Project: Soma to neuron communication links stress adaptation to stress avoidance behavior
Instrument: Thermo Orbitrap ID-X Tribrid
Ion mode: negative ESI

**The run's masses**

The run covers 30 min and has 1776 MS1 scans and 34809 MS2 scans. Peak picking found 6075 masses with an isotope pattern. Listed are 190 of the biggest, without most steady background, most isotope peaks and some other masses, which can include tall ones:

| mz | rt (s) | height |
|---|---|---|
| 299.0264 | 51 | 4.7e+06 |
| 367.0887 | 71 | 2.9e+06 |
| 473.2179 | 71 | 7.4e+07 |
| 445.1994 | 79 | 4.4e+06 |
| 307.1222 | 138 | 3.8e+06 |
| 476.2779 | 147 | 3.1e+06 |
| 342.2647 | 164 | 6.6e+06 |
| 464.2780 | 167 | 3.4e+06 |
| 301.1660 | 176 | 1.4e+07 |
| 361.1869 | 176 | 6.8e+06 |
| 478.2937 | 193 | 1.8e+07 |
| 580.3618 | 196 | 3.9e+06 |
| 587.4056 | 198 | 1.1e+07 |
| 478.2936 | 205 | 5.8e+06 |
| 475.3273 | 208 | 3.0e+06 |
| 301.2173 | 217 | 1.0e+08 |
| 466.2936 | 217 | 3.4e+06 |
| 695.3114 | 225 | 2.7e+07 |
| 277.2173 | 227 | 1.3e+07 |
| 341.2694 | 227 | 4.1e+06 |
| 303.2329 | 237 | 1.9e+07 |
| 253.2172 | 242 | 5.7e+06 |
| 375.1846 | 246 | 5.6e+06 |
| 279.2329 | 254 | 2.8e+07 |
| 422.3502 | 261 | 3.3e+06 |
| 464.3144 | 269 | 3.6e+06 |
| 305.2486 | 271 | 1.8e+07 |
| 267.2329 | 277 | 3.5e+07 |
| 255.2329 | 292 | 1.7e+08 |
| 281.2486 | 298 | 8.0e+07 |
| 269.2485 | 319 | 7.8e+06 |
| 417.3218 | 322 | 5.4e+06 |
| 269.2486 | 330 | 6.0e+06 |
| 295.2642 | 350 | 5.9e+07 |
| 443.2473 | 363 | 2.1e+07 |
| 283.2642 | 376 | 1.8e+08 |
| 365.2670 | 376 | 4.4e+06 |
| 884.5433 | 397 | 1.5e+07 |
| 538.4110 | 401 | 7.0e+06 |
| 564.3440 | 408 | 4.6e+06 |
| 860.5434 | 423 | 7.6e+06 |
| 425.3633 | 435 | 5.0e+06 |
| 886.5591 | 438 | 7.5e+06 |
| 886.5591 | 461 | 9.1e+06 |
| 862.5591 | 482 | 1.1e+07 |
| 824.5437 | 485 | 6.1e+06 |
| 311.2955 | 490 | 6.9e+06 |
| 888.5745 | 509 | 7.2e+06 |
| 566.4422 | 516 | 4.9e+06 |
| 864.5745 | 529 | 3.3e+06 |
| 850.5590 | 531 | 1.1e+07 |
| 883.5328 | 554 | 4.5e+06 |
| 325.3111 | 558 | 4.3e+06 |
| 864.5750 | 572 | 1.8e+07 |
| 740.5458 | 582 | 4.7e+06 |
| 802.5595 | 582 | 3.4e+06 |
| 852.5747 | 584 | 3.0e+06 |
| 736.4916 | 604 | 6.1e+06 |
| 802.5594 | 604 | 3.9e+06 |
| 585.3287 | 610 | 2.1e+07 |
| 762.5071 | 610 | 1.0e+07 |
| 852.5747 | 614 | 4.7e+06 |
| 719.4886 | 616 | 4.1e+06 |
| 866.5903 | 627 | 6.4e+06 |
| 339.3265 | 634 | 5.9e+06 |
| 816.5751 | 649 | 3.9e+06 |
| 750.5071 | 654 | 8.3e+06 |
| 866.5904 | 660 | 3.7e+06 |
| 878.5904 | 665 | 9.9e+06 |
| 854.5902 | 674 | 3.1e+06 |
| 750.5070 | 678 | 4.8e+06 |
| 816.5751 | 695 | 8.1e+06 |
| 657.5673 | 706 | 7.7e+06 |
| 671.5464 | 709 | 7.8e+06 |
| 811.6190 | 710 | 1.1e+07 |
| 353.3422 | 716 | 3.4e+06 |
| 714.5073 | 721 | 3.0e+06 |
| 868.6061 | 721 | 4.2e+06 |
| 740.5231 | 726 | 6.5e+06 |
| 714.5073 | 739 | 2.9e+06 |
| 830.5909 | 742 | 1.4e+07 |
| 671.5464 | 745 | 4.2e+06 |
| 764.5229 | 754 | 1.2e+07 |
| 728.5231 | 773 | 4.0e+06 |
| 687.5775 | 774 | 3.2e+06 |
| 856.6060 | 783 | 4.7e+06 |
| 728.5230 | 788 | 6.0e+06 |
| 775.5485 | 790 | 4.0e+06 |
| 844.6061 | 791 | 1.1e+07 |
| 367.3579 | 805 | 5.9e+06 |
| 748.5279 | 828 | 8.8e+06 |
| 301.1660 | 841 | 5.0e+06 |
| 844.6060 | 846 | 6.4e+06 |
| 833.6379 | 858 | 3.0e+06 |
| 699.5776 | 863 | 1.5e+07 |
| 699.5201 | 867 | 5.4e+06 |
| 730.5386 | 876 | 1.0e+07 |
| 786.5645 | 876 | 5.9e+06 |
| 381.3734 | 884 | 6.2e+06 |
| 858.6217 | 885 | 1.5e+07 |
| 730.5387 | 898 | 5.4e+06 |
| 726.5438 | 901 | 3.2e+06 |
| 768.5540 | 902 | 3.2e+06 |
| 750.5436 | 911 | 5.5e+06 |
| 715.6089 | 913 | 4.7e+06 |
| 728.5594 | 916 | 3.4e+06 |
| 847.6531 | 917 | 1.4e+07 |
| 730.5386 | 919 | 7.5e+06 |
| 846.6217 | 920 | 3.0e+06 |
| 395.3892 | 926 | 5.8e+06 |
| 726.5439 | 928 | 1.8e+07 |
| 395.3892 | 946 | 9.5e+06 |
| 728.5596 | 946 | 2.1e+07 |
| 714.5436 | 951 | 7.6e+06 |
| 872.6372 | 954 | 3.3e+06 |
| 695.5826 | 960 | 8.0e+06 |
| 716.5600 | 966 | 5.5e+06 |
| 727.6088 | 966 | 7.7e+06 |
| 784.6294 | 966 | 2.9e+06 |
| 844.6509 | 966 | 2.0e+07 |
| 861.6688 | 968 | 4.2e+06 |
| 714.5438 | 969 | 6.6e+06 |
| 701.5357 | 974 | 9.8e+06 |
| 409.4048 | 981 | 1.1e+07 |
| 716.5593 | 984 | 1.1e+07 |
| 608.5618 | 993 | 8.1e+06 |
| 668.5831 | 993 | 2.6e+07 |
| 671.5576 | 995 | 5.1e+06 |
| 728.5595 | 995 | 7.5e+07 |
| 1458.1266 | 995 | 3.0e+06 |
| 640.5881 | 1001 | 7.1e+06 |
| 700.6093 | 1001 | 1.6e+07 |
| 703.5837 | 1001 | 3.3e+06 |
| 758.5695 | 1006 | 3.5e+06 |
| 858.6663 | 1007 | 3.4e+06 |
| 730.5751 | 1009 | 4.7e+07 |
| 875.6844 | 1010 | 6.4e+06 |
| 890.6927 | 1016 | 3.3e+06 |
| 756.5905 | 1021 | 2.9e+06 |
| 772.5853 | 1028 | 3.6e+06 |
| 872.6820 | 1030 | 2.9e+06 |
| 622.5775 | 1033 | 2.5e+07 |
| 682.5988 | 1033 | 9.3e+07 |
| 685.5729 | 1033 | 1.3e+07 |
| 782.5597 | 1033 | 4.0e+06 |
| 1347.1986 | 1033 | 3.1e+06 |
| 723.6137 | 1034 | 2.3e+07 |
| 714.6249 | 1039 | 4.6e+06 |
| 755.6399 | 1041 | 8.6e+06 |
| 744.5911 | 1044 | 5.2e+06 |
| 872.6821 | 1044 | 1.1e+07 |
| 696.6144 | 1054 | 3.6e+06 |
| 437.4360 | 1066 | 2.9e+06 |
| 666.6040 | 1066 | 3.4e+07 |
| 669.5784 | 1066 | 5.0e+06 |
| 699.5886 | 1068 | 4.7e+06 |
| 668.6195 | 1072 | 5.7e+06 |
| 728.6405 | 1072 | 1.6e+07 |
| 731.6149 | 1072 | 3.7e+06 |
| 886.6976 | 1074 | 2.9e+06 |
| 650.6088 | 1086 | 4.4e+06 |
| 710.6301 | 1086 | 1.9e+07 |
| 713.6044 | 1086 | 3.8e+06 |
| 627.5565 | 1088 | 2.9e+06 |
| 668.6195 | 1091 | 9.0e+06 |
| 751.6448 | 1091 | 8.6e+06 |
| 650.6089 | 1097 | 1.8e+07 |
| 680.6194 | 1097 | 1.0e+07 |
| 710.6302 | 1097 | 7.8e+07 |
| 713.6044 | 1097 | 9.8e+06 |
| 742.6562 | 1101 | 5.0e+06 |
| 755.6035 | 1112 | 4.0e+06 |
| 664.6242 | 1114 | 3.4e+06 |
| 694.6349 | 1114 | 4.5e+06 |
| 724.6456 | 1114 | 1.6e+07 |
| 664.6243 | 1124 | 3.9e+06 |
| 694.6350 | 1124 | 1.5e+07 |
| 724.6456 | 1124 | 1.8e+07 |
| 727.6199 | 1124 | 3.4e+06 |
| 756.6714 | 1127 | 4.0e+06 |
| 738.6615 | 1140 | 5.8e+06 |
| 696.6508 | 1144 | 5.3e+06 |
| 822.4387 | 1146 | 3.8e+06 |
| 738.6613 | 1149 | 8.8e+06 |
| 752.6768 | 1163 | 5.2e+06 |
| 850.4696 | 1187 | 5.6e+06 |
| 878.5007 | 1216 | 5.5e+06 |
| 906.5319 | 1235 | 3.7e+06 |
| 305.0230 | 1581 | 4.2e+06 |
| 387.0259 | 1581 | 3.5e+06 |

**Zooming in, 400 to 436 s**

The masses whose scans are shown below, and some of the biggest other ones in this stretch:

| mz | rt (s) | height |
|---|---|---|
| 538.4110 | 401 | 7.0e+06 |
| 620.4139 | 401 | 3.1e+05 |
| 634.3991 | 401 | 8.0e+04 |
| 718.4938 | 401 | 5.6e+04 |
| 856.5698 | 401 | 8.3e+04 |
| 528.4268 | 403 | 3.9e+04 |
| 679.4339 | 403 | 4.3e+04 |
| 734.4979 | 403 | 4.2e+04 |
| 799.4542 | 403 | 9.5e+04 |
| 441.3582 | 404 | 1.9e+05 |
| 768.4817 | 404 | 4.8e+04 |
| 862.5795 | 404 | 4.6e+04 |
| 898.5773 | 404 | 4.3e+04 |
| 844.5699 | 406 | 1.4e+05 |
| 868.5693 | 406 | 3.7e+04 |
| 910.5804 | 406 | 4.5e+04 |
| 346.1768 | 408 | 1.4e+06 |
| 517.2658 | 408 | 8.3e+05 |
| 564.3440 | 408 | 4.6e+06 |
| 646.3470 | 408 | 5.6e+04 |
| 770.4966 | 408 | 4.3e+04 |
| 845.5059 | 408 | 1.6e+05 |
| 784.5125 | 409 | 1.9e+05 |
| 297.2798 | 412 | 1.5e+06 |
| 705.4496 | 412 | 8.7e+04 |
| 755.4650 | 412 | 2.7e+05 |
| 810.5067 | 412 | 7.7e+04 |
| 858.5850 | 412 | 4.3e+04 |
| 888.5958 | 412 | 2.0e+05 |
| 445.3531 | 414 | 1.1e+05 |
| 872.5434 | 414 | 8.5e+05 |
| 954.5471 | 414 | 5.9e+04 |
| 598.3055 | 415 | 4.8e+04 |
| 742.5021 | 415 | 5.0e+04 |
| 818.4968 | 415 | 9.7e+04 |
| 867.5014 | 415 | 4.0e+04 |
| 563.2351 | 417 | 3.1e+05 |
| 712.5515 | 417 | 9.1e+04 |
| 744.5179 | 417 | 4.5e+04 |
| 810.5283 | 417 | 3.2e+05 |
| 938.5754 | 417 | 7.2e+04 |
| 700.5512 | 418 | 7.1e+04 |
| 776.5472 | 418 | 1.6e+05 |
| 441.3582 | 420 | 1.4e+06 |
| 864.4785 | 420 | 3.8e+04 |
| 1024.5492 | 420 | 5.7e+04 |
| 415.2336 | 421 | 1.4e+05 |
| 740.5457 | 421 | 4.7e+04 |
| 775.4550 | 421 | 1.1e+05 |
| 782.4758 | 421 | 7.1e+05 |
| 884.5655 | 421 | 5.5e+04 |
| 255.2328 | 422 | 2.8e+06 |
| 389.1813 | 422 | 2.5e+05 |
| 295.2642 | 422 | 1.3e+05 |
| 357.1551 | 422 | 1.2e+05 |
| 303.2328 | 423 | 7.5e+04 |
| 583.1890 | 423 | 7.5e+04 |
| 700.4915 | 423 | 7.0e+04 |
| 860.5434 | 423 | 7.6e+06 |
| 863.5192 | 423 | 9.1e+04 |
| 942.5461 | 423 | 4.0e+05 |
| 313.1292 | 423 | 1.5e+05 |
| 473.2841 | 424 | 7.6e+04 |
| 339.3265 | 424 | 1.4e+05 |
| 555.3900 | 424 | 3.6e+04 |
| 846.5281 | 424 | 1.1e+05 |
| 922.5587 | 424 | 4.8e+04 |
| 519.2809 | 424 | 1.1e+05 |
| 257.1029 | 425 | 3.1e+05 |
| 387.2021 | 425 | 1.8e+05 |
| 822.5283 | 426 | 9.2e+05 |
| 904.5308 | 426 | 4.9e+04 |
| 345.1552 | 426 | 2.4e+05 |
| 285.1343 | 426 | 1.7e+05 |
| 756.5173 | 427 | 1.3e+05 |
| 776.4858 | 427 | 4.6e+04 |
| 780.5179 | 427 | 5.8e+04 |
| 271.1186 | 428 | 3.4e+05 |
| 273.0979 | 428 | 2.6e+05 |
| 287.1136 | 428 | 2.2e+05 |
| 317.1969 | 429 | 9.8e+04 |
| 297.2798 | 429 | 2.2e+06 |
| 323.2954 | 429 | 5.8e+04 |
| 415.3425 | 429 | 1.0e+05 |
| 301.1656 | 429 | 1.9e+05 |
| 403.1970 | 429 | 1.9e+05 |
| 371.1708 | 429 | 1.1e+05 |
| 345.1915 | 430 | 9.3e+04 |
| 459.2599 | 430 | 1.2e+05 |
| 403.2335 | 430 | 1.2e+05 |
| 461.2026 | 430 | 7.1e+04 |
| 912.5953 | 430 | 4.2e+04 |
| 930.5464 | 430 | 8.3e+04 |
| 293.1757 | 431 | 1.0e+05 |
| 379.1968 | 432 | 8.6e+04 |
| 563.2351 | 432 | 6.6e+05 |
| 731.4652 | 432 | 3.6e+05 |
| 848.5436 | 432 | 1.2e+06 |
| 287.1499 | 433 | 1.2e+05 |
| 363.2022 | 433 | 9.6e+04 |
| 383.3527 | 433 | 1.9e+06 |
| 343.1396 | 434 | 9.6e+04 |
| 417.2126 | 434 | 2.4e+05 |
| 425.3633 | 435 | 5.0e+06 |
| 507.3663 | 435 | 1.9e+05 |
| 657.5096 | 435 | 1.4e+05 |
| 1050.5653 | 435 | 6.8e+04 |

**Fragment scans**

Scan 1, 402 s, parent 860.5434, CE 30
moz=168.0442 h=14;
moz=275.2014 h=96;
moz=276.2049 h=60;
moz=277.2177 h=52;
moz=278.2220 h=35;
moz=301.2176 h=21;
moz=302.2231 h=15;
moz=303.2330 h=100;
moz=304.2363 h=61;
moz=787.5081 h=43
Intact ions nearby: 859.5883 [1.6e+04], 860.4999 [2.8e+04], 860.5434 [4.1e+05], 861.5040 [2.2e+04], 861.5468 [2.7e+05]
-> Lipid: PC 18:4_20:4 (C46H76NO8P, [M+CH3COO]-).
Peaks:
  303.2330: C20H31O2-
  301.2176: C20H29O2-
  277.2177: C18H29O2-
  275.2014: C18H27O2-

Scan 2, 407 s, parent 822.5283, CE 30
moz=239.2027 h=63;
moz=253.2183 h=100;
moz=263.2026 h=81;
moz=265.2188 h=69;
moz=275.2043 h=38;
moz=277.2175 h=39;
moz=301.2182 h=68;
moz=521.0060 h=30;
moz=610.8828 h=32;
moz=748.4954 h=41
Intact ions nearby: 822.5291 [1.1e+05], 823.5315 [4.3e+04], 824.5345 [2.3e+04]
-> Level 3: PC 35:6 | C43H74NO8P | [M+CH3COO]-.
Peaks:
  301.2182: C20H29O2-
  277.2175: C18H29O2-
  263.2026: C17H27O2-

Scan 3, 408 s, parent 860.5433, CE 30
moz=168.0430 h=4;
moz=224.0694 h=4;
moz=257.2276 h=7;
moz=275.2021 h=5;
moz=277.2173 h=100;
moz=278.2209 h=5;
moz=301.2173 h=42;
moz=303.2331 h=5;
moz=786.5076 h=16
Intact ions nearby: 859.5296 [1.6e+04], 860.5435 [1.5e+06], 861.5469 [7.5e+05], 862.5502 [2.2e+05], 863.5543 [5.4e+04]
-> Level 3: PC 18:3_20:5 | C46H76NO8P | [M+CH3COO]-.
Peaks:
  786.5076: C45H73NO8P- (C3H6O2 lost)
  303.2331: C20H31O2-
  301.2173: C20H29O2-
  277.2173: C18H29O2-
  275.2021: C18H27O2-
  257.2276: C19H29-
  224.0694: C7H15NO5P-
  168.0430: C4H11NO4P-

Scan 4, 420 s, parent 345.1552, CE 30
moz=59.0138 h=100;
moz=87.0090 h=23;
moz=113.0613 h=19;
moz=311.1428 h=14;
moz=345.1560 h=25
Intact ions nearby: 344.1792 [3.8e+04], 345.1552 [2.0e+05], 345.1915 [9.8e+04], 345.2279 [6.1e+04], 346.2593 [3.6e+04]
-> The ion is C16H25O8-. Confidence 0.97.
Peaks:
  345.1560: C16H25O8- (precursor)
  113.0613: C6H9O2-
  87.0090: C3H3O3-
  59.0138: C2H3O2-

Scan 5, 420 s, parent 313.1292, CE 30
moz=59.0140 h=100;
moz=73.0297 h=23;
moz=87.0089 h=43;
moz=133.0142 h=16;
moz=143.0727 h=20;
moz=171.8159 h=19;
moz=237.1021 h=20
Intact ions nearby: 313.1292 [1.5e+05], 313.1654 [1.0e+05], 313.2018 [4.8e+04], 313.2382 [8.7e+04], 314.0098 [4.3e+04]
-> The ion is C15H21O7-. This ion alone may not settle the call. Confidence 0.91.
Peaks:
  133.0142: C4H5O5- (C11H16O2 lost)
  87.0089: C3H3O3-
  73.0297: C3H5O2-
  59.0140: C2H3O2-

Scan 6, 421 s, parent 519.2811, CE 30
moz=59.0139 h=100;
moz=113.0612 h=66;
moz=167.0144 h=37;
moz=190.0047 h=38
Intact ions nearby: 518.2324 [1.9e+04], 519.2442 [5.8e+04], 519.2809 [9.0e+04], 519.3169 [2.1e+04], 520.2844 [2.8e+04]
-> Best ion formula, uncertain: C25H43O11-. A better scan would help confirm this. Confidence 0.86. The spectrum may be mixed.
Peaks:
  113.0612: C6H9O2-
  59.0139: C2H3O2-

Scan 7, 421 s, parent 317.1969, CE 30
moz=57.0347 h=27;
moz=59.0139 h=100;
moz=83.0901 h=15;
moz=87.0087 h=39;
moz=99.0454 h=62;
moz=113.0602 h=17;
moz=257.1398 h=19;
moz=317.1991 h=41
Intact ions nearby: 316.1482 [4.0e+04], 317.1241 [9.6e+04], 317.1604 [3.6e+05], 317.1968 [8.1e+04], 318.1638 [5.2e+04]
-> The ion is C16H29O6-. Confidence 0.98.
Peaks:
  317.1991: C16H29O6- (precursor)
  257.1398: C13H21O5- (C3H8O lost)
  113.0602: C6H9O2-
  99.0454: C5H7O2-
  87.0087: C3H3O3-
  59.0139: C2H3O2-
  57.0347: C3H5O-

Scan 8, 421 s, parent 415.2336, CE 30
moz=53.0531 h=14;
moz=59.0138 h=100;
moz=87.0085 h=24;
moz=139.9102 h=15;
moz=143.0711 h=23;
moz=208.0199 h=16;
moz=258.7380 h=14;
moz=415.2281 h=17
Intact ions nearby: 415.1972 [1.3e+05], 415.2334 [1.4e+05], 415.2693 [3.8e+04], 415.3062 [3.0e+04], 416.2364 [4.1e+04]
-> The ion is C21H35O8-. Confidence 0.98.
Peaks:
  143.0711: C7H11O3-
  87.0085: C3H3O3-
  59.0138: C2H3O2-

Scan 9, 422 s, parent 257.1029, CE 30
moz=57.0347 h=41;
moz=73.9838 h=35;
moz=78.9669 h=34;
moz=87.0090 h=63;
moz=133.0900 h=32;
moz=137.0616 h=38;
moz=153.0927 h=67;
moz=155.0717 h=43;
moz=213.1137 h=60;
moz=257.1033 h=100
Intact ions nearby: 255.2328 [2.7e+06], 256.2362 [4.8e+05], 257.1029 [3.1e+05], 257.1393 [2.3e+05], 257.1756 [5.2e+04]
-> The ion is C12H17O6-. Confidence 0.99.
Peaks:
  257.1033: C12H17O6- (precursor)
  213.1137: C11H17O4- (CO2 lost)
  155.0717: C8H11O3- (C4H6O3 lost)
  153.0927: C9H13O2- (C3H4O4 lost)
  137.0616: C8H9O2- (C4H8O4 lost)
  87.0090: C3H3O3- (C9H14O3 lost)
  57.0347: C3H5O-

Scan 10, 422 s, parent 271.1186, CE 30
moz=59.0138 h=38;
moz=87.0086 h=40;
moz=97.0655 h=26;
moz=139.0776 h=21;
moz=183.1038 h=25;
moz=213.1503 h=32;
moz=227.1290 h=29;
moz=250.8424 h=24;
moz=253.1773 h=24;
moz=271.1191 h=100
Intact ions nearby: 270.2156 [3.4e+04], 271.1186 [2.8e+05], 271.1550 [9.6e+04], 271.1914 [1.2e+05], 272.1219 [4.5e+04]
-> Best ion formula, uncertain: C13H19O6-. A better scan would help confirm this. The spectrum may be mixed.

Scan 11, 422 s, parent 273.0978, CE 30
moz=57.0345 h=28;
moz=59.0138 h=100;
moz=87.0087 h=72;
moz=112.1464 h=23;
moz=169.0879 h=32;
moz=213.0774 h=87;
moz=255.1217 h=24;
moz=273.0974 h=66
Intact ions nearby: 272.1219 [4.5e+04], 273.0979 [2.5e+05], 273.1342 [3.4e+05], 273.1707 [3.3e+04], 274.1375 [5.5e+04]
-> The ion is C12H17O7-. Confidence 0.99.
Peaks:
  273.0974: C12H17O7- (precursor)
  213.0774: C10H13O5- (C2H4O2 lost)
  169.0879: C9H13O3- (C3H4O4 lost)
  87.0087: C3H3O3- (C9H14O4 lost)
  59.0138: C2H3O2-
  57.0345: C3H5O-

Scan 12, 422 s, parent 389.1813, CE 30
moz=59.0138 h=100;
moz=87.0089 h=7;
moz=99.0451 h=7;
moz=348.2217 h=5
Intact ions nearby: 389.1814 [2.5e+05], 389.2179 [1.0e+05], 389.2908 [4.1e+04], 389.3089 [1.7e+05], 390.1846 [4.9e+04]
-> The ion is C18H29O9-. Confidence 0.98.
Peaks:
  99.0451: C5H7O2-
  87.0089: C3H3O3-
  59.0138: C2H3O2-

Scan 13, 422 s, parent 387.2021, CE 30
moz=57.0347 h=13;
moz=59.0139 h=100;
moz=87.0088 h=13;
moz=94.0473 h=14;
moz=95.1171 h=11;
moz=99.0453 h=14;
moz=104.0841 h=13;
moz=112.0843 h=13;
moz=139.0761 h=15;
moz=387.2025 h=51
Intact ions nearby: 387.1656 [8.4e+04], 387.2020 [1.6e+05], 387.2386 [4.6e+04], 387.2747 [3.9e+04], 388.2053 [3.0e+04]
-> The ion is C19H31O8-. Confidence 0.99.
Peaks:
  387.2025: C19H31O8- (precursor)
  139.0761: C8H11O2-
  99.0453: C5H7O2-
  87.0088: C3H3O3-
  59.0139: C2H3O2-
  57.0347: C3H5O-

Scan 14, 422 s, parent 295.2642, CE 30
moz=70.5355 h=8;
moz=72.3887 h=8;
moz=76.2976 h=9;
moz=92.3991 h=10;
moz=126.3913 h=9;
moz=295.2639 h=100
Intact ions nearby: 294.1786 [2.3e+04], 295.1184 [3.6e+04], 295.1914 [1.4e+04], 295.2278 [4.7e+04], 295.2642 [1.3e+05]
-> Best ion formula, uncertain: C19H35O2-. A better scan would help confirm this.

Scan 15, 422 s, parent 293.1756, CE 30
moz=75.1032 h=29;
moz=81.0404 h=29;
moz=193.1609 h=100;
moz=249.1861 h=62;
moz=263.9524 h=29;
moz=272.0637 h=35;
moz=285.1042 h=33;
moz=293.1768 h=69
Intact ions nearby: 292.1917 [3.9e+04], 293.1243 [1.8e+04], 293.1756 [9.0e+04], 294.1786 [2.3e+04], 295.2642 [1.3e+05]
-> Best ion formula, uncertain: C17H25O4-.

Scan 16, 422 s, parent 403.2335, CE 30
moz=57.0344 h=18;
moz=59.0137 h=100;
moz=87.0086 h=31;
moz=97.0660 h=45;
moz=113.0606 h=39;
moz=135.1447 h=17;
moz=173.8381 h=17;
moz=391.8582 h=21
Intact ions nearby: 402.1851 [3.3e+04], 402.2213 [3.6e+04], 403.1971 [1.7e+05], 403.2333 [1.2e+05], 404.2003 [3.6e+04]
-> The ion is C20H35O8-. Confidence 0.98.
Peaks:
  113.0606: C6H9O2-
  97.0660: C6H9O-
  87.0086: C3H3O3-
  59.0137: C2H3O2-
  57.0344: C3H5O-

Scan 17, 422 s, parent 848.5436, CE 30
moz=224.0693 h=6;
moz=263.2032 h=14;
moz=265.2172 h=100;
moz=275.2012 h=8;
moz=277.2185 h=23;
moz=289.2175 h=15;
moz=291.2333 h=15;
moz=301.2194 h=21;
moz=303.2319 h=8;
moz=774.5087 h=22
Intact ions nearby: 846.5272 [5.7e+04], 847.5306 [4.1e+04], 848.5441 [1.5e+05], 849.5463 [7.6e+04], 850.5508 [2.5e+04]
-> Level 3: PC 37:7 | C45H76NO8P | [M+CH3COO]-.
Peaks:
  774.5087: C44H73NO8P- (C3H6O2 lost)
  291.2333: C19H31O2-
  289.2175: C19H29O2-
  275.2012: C18H27O2-
  265.2172: C17H29O2-
  224.0693: C7H15NO5P-

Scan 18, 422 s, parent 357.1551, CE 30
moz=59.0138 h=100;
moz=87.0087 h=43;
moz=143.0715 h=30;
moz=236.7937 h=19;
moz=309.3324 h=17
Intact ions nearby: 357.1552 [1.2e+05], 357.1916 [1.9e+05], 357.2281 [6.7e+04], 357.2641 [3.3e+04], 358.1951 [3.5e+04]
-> The ion is C17H25O8-. Confidence 0.90.
Peaks:
  143.0715: C7H11O3-
  87.0087: C3H3O3-
  59.0138: C2H3O2-

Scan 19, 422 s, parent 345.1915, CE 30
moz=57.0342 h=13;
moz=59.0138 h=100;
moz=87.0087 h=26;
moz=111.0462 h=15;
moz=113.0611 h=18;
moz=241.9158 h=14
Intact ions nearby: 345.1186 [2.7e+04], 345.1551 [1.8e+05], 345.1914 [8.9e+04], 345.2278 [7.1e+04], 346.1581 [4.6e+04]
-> The ion is C17H29O7-. Confidence 0.98.
Peaks:
  113.0611: C6H9O2-
  87.0087: C3H3O3-
  59.0138: C2H3O2-
  57.0342: C3H5O-

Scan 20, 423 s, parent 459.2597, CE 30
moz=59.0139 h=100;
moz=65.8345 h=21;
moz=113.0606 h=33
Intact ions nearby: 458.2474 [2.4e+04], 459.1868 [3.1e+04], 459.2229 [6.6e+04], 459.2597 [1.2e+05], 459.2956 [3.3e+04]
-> Best ion formula, uncertain: C23H39O9-. Confidence 0.62. The spectrum may be mixed.
Peaks:
  113.0606: C6H9O2-
  59.0139: C2H3O2-

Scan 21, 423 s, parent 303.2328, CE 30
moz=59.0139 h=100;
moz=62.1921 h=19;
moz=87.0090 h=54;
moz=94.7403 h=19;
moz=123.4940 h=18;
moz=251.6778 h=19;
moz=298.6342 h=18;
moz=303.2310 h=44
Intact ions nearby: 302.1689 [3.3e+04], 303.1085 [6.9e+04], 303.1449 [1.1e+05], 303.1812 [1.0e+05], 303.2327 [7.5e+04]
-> Best ion formula, uncertain: C20H31O2-. A better scan would help confirm this. Much of the strong signal is not assigned to this ion. The spectrum may be mixed.

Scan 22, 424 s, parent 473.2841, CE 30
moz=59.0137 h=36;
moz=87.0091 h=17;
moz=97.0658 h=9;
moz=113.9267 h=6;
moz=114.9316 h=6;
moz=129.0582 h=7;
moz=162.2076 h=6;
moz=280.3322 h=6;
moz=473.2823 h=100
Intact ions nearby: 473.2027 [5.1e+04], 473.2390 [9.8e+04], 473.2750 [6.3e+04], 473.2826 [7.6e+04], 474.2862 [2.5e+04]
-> Ranked ion formulas (unconfirmed): C27H41N2O3S-, score 0.41. The spectrum may be mixed.

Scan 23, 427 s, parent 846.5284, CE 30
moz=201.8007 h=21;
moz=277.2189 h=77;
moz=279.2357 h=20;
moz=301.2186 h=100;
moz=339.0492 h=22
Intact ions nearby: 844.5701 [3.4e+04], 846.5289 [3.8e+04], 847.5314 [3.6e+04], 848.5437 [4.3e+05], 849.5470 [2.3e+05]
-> Probably PC 38:8, C46H76NO8P, as [M+HCOO]-. Confidence 0.72.
Peaks:
  339.0492: C11H16O10P-

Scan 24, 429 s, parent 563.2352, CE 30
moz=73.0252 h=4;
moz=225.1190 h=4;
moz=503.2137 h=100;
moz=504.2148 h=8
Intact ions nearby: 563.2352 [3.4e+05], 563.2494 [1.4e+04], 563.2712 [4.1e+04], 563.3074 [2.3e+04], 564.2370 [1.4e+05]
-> Neutral losses: C2H4O2 to 503.2137. Ranked ion formulas (unconfirmed): C25H39O14-, score 0.22.

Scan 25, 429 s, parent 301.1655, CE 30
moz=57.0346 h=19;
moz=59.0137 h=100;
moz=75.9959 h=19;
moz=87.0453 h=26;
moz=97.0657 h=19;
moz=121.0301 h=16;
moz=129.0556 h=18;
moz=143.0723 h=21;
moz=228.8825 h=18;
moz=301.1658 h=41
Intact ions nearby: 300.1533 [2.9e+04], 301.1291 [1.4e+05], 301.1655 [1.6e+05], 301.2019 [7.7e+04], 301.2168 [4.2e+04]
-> Best ion formula, uncertain: C15H25O6-. Confidence 0.73. The spectrum may be mixed.
Peaks:
  301.1658: C15H25O6- (precursor)
  143.0723: C7H11O3- (C8H14O3 lost)
  129.0556: C6H9O3- (C9H16O3 lost)
  121.0301: C7H5O2-
  97.0657: C6H9O-
  87.0453: C4H7O2-
  59.0137: C2H3O2-
  57.0346: C3H5O-

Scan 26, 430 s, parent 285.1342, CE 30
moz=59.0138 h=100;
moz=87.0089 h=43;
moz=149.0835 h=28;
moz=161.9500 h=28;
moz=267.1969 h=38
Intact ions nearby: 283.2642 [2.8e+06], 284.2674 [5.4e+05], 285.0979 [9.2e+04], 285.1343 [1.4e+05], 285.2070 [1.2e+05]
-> Best ion formula, uncertain: C14H21O6-. Confidence 0.88. The spectrum may be mixed.
Peaks:
  87.0089: C3H3O3- (C11H18O3 lost)
  59.0138: C2H3O2-

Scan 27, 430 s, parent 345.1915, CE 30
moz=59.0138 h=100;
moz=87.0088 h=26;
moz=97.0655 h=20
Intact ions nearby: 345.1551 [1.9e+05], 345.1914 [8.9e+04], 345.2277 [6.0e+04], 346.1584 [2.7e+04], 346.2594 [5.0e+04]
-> Best ion formula, uncertain: C17H29O7-. Confidence 0.88. The spectrum may be mixed.
Peaks:
  97.0655: C6H9O-
  87.0088: C3H3O3-
  59.0138: C2H3O2-

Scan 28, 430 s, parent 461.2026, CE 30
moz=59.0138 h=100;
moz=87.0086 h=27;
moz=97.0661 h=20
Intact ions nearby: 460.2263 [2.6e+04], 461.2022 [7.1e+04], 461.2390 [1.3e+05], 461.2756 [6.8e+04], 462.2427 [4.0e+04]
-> The ion is C21H33O11-. A better scan would help confirm this. Confidence 0.97. The spectrum may be mixed.
Peaks:
  97.0661: C6H9O-
  87.0086: C3H3O3-
  59.0138: C2H3O2-

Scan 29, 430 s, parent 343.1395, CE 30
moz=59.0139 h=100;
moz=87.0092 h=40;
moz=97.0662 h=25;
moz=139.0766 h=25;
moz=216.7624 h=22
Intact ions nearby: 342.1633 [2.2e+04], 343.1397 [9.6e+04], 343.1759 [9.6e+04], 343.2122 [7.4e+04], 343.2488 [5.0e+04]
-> Best ion formula, uncertain: C16H23O8-. Confidence 0.88. The spectrum may be mixed.
Peaks:
  139.0766: C8H11O2-
  97.0662: C6H9O-
  87.0092: C3H3O3-
  59.0139: C2H3O2-

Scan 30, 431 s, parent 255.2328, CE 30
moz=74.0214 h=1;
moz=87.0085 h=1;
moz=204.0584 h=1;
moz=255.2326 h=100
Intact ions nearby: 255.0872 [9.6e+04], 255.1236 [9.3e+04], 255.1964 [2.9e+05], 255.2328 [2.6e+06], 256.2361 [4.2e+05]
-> The ion is C16H31O2-. May be an in-source fragment.

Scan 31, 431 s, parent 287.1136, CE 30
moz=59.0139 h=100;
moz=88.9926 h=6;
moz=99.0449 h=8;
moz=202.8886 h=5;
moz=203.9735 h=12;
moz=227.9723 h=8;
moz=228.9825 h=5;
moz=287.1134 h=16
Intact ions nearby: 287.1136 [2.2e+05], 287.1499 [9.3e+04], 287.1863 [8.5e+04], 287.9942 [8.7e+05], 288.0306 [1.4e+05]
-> Best ion formula, uncertain: C13H19O7-. Confidence 0.56.
Peaks:
  287.1134: C13H19O7- (precursor)
  99.0449: C5H7O2- (C8H12O5 lost)
  59.0139: C2H3O2-

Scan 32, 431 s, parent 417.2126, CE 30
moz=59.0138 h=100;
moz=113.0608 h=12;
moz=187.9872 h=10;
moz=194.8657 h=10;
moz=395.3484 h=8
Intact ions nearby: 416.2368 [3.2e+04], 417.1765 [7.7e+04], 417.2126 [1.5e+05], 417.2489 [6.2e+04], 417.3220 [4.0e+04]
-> The ion is C20H33O9-. A better scan would help confirm this. Confidence 0.95. The spectrum may be mixed.
Peaks:
  113.0608: C6H9O2-
  59.0138: C2H3O2-

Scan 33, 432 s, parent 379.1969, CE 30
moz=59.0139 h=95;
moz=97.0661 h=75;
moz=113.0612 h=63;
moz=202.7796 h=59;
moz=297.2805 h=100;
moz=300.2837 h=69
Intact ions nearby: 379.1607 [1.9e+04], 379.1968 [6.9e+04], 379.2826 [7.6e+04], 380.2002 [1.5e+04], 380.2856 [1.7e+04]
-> The ion is C17H31O9-. This ion alone may not settle the call. Confidence 0.95. The spectrum may be mixed.
Peaks:
  113.0612: C6H9O2-
  97.0661: C6H9O-
  59.0139: C2H3O2-

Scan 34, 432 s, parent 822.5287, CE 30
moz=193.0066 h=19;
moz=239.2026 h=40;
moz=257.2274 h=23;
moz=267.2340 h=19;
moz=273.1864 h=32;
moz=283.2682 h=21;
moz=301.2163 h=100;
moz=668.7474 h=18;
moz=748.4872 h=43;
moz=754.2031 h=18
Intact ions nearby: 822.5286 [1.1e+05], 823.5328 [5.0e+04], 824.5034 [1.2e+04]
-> Best ion formula, uncertain: C45H77NO10P-.
Peaks:
  301.2163: C20H29O2-
  273.1864: C18H25O2-
  257.2274: C19H29-
  239.2026: C15H27O2-
  193.0066: C9H6O3P-

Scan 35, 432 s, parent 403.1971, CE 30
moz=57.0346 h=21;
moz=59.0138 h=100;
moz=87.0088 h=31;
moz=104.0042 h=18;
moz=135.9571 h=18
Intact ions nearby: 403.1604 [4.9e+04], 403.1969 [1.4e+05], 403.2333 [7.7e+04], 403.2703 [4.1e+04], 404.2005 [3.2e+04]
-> The ion is C19H31O9-. A better scan would help confirm this. Confidence 0.94. The spectrum may be mixed.
Peaks:
  87.0088: C3H3O3-
  59.0138: C2H3O2-
  57.0346: C3H5O-

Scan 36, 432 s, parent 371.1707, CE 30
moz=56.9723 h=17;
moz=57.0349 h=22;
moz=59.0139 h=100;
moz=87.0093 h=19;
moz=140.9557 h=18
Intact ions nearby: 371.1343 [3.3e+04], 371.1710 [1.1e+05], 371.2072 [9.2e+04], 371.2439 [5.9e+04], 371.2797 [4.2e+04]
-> Best ion formula, uncertain: C18H27O8-. Confidence 0.90. The spectrum may be mixed.
Peaks:
  87.0093: C3H3O3-
  59.0139: C2H3O2-
  57.0349: C3H5O-

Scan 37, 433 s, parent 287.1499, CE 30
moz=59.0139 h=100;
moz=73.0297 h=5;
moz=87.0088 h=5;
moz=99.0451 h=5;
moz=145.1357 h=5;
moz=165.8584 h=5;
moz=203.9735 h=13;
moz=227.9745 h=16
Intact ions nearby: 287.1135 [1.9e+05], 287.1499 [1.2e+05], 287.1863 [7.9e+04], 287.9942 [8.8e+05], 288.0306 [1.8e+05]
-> Best ion formula, uncertain: C14H23O6-. Confidence 0.57. The spectrum may be mixed.
Peaks:
  99.0451: C5H7O2- (C9H16O4 lost)
  87.0088: C3H3O3-
  73.0297: C3H5O2-
  59.0139: C2H3O2-

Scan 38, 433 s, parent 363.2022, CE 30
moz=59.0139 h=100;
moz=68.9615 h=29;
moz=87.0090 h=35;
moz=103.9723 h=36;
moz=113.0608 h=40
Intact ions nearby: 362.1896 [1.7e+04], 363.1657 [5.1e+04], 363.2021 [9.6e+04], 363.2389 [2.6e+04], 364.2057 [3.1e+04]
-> The ion is C17H31O8-. A better scan would help confirm this. Confidence 0.94.
Peaks:
  113.0608: C6H9O2-
  87.0090: C3H3O3-
  59.0139: C2H3O2-

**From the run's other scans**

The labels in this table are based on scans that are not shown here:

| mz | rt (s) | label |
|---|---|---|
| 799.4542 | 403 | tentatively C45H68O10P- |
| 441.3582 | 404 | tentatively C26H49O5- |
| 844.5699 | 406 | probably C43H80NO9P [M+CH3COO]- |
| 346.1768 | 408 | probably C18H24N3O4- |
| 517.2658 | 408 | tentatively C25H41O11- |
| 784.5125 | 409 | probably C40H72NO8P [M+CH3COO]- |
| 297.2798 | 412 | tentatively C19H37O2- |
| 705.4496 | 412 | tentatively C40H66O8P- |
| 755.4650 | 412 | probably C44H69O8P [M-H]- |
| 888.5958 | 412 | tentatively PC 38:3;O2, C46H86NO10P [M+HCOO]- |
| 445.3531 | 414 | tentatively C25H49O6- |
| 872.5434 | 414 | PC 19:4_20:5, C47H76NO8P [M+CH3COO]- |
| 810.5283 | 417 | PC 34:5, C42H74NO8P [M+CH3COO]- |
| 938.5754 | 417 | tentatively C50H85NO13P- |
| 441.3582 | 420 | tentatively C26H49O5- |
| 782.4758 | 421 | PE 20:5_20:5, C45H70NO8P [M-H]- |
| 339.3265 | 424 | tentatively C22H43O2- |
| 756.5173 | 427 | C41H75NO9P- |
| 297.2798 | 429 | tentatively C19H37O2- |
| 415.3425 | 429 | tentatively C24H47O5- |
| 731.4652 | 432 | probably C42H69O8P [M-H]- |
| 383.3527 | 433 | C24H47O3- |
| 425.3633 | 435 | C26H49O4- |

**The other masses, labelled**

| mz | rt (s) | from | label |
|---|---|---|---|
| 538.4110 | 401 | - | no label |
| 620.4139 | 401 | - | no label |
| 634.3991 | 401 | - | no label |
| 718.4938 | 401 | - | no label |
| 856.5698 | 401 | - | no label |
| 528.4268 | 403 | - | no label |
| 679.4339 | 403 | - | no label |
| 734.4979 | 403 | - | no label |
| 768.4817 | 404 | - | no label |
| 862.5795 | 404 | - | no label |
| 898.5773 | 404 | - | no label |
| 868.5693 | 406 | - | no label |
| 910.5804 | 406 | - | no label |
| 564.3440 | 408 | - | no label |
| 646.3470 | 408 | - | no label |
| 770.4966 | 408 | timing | probably [M+HCOO]- of the molecule that gives 784.5125 (C40H72NO8P) |
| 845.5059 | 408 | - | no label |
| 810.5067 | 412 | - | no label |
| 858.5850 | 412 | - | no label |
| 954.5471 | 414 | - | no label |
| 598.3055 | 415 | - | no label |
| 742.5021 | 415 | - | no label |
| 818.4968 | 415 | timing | probably [M-H+HCOONa]- of the molecule that gives 810.5283 (PC 34:5) |
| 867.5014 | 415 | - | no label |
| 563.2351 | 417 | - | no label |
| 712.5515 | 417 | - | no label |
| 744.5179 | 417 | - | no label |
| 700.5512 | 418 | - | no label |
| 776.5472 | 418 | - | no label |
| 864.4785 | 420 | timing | probably [M-H+CH3COONa]- of the molecule that gives 782.4758 (PE 20:5_20:5) |
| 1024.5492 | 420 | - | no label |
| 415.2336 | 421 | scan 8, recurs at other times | C21H35O8- (perhaps background, or a peak's tail) |
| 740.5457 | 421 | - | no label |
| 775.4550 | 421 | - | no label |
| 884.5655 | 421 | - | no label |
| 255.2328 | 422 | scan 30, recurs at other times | probably C16H31O2- (perhaps background, or a peak's tail) |
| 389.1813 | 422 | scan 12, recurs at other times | C18H29O9- (perhaps background, or a peak's tail) |
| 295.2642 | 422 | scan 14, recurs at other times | tentatively C19H35O2- (perhaps background, or a peak's tail) |
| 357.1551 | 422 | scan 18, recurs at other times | C17H25O8- (perhaps background, or a peak's tail) |
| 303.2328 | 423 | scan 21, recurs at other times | tentatively C20H31O2- (the spectrum may be mixed) (perhaps background, or a peak's tail) |
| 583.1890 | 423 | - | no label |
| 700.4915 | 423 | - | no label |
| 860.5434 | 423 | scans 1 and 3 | PC 18:4_20:4, C46H76NO8P [M+CH3COO]- |
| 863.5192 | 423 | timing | probably [M+NO3]- of the molecule that gives 860.5434 (PC 18:4_20:4) |
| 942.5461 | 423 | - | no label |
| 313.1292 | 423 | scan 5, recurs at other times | probably C15H21O7- (perhaps background, or a peak's tail) |
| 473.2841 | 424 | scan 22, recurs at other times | no label (perhaps background, or a peak's tail) |
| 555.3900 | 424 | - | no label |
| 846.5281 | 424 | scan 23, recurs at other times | likely PC 38:8, C46H76NO8P [M+HCOO]- (perhaps background, or a peak's tail) |
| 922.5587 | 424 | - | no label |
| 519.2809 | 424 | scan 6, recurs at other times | tentatively C25H43O11- (the spectrum may be mixed) (perhaps background, or a peak's tail) |
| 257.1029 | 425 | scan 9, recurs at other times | C12H17O6- (perhaps background, or a peak's tail) |
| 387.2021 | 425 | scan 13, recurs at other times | C19H31O8- (perhaps background, or a peak's tail) |
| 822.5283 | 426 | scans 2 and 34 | PC 35:6, C43H74NO8P [M+CH3COO]- |
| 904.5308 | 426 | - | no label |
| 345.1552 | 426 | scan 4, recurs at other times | C16H25O8- (perhaps background, or a peak's tail) |
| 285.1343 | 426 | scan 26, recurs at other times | tentatively C14H21O6- (the spectrum may be mixed) (perhaps background, or a peak's tail) |
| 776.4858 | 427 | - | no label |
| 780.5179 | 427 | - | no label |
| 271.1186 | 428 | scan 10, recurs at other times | tentatively C13H19O6- (the spectrum may be mixed) (perhaps background, or a peak's tail) |
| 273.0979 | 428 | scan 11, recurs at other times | C12H17O7- (perhaps background, or a peak's tail) |
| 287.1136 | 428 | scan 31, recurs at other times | tentatively C13H19O7- (perhaps background, or a peak's tail) |
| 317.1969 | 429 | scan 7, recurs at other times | C16H29O6- (perhaps background, or a peak's tail) |
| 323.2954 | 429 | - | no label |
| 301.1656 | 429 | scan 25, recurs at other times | tentatively C15H25O6- (the spectrum may be mixed) (perhaps background, or a peak's tail) |
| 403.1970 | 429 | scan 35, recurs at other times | probably C19H31O9- (the spectrum may be mixed) (perhaps background, or a peak's tail) |
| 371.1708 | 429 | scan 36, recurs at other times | tentatively C18H27O8- (the spectrum may be mixed) (perhaps background, or a peak's tail) |
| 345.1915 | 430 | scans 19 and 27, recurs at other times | C17H29O7- (perhaps background, or a peak's tail) |
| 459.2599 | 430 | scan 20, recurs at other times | tentatively C23H39O9- (the spectrum may be mixed) (perhaps background, or a peak's tail) |
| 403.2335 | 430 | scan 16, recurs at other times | C20H35O8- (perhaps background, or a peak's tail) |
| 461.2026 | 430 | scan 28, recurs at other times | probably C21H33O11- (the spectrum may be mixed) (perhaps background, or a peak's tail) |
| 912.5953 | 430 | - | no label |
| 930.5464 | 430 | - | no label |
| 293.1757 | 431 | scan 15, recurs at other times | tentatively C17H25O4- (perhaps background, or a peak's tail) |
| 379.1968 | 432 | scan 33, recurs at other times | probably C17H31O9- (the spectrum may be mixed) (perhaps background, or a peak's tail) |
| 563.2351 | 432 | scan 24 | no label |
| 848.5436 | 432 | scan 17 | PC 37:7, C45H76NO8P [M+CH3COO]- |
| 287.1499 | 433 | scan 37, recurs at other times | tentatively C14H23O6- (the spectrum may be mixed) (perhaps background, or a peak's tail) |
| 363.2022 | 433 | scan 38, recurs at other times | probably C17H31O8- (perhaps background, or a peak's tail) |
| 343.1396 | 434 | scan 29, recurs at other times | tentatively C16H23O8- (the spectrum may be mixed) (perhaps background, or a peak's tail) |
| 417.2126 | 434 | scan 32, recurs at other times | probably C20H33O9- (the spectrum may be mixed) (perhaps background, or a peak's tail) |
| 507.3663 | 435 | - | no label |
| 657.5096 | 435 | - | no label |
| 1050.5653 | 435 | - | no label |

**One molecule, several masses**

- At 409 s, 2 masses probably come from one molecule, C40H72NO8P: 784.5125 [M+CH3COO]- and 770.4966 [M+HCOO]-.
- At 417 s, 2 masses probably come from one molecule, PC 34:5 (C42H74NO8P): 810.5283 [M+CH3COO]- and 818.4968 [M-H+HCOONa]-.
- At 421 s, 2 masses probably come from one molecule, PE 20:5_20:5 (C45H70NO8P): 782.4758 [M-H]- and 864.4785 [M-H+CH3COONa]-.
- At 423 s, 2 masses probably come from one molecule, PC 18:4_20:4 (C46H76NO8P): 860.5434 [M+CH3COO]- and 863.5192 [M+NO3]-.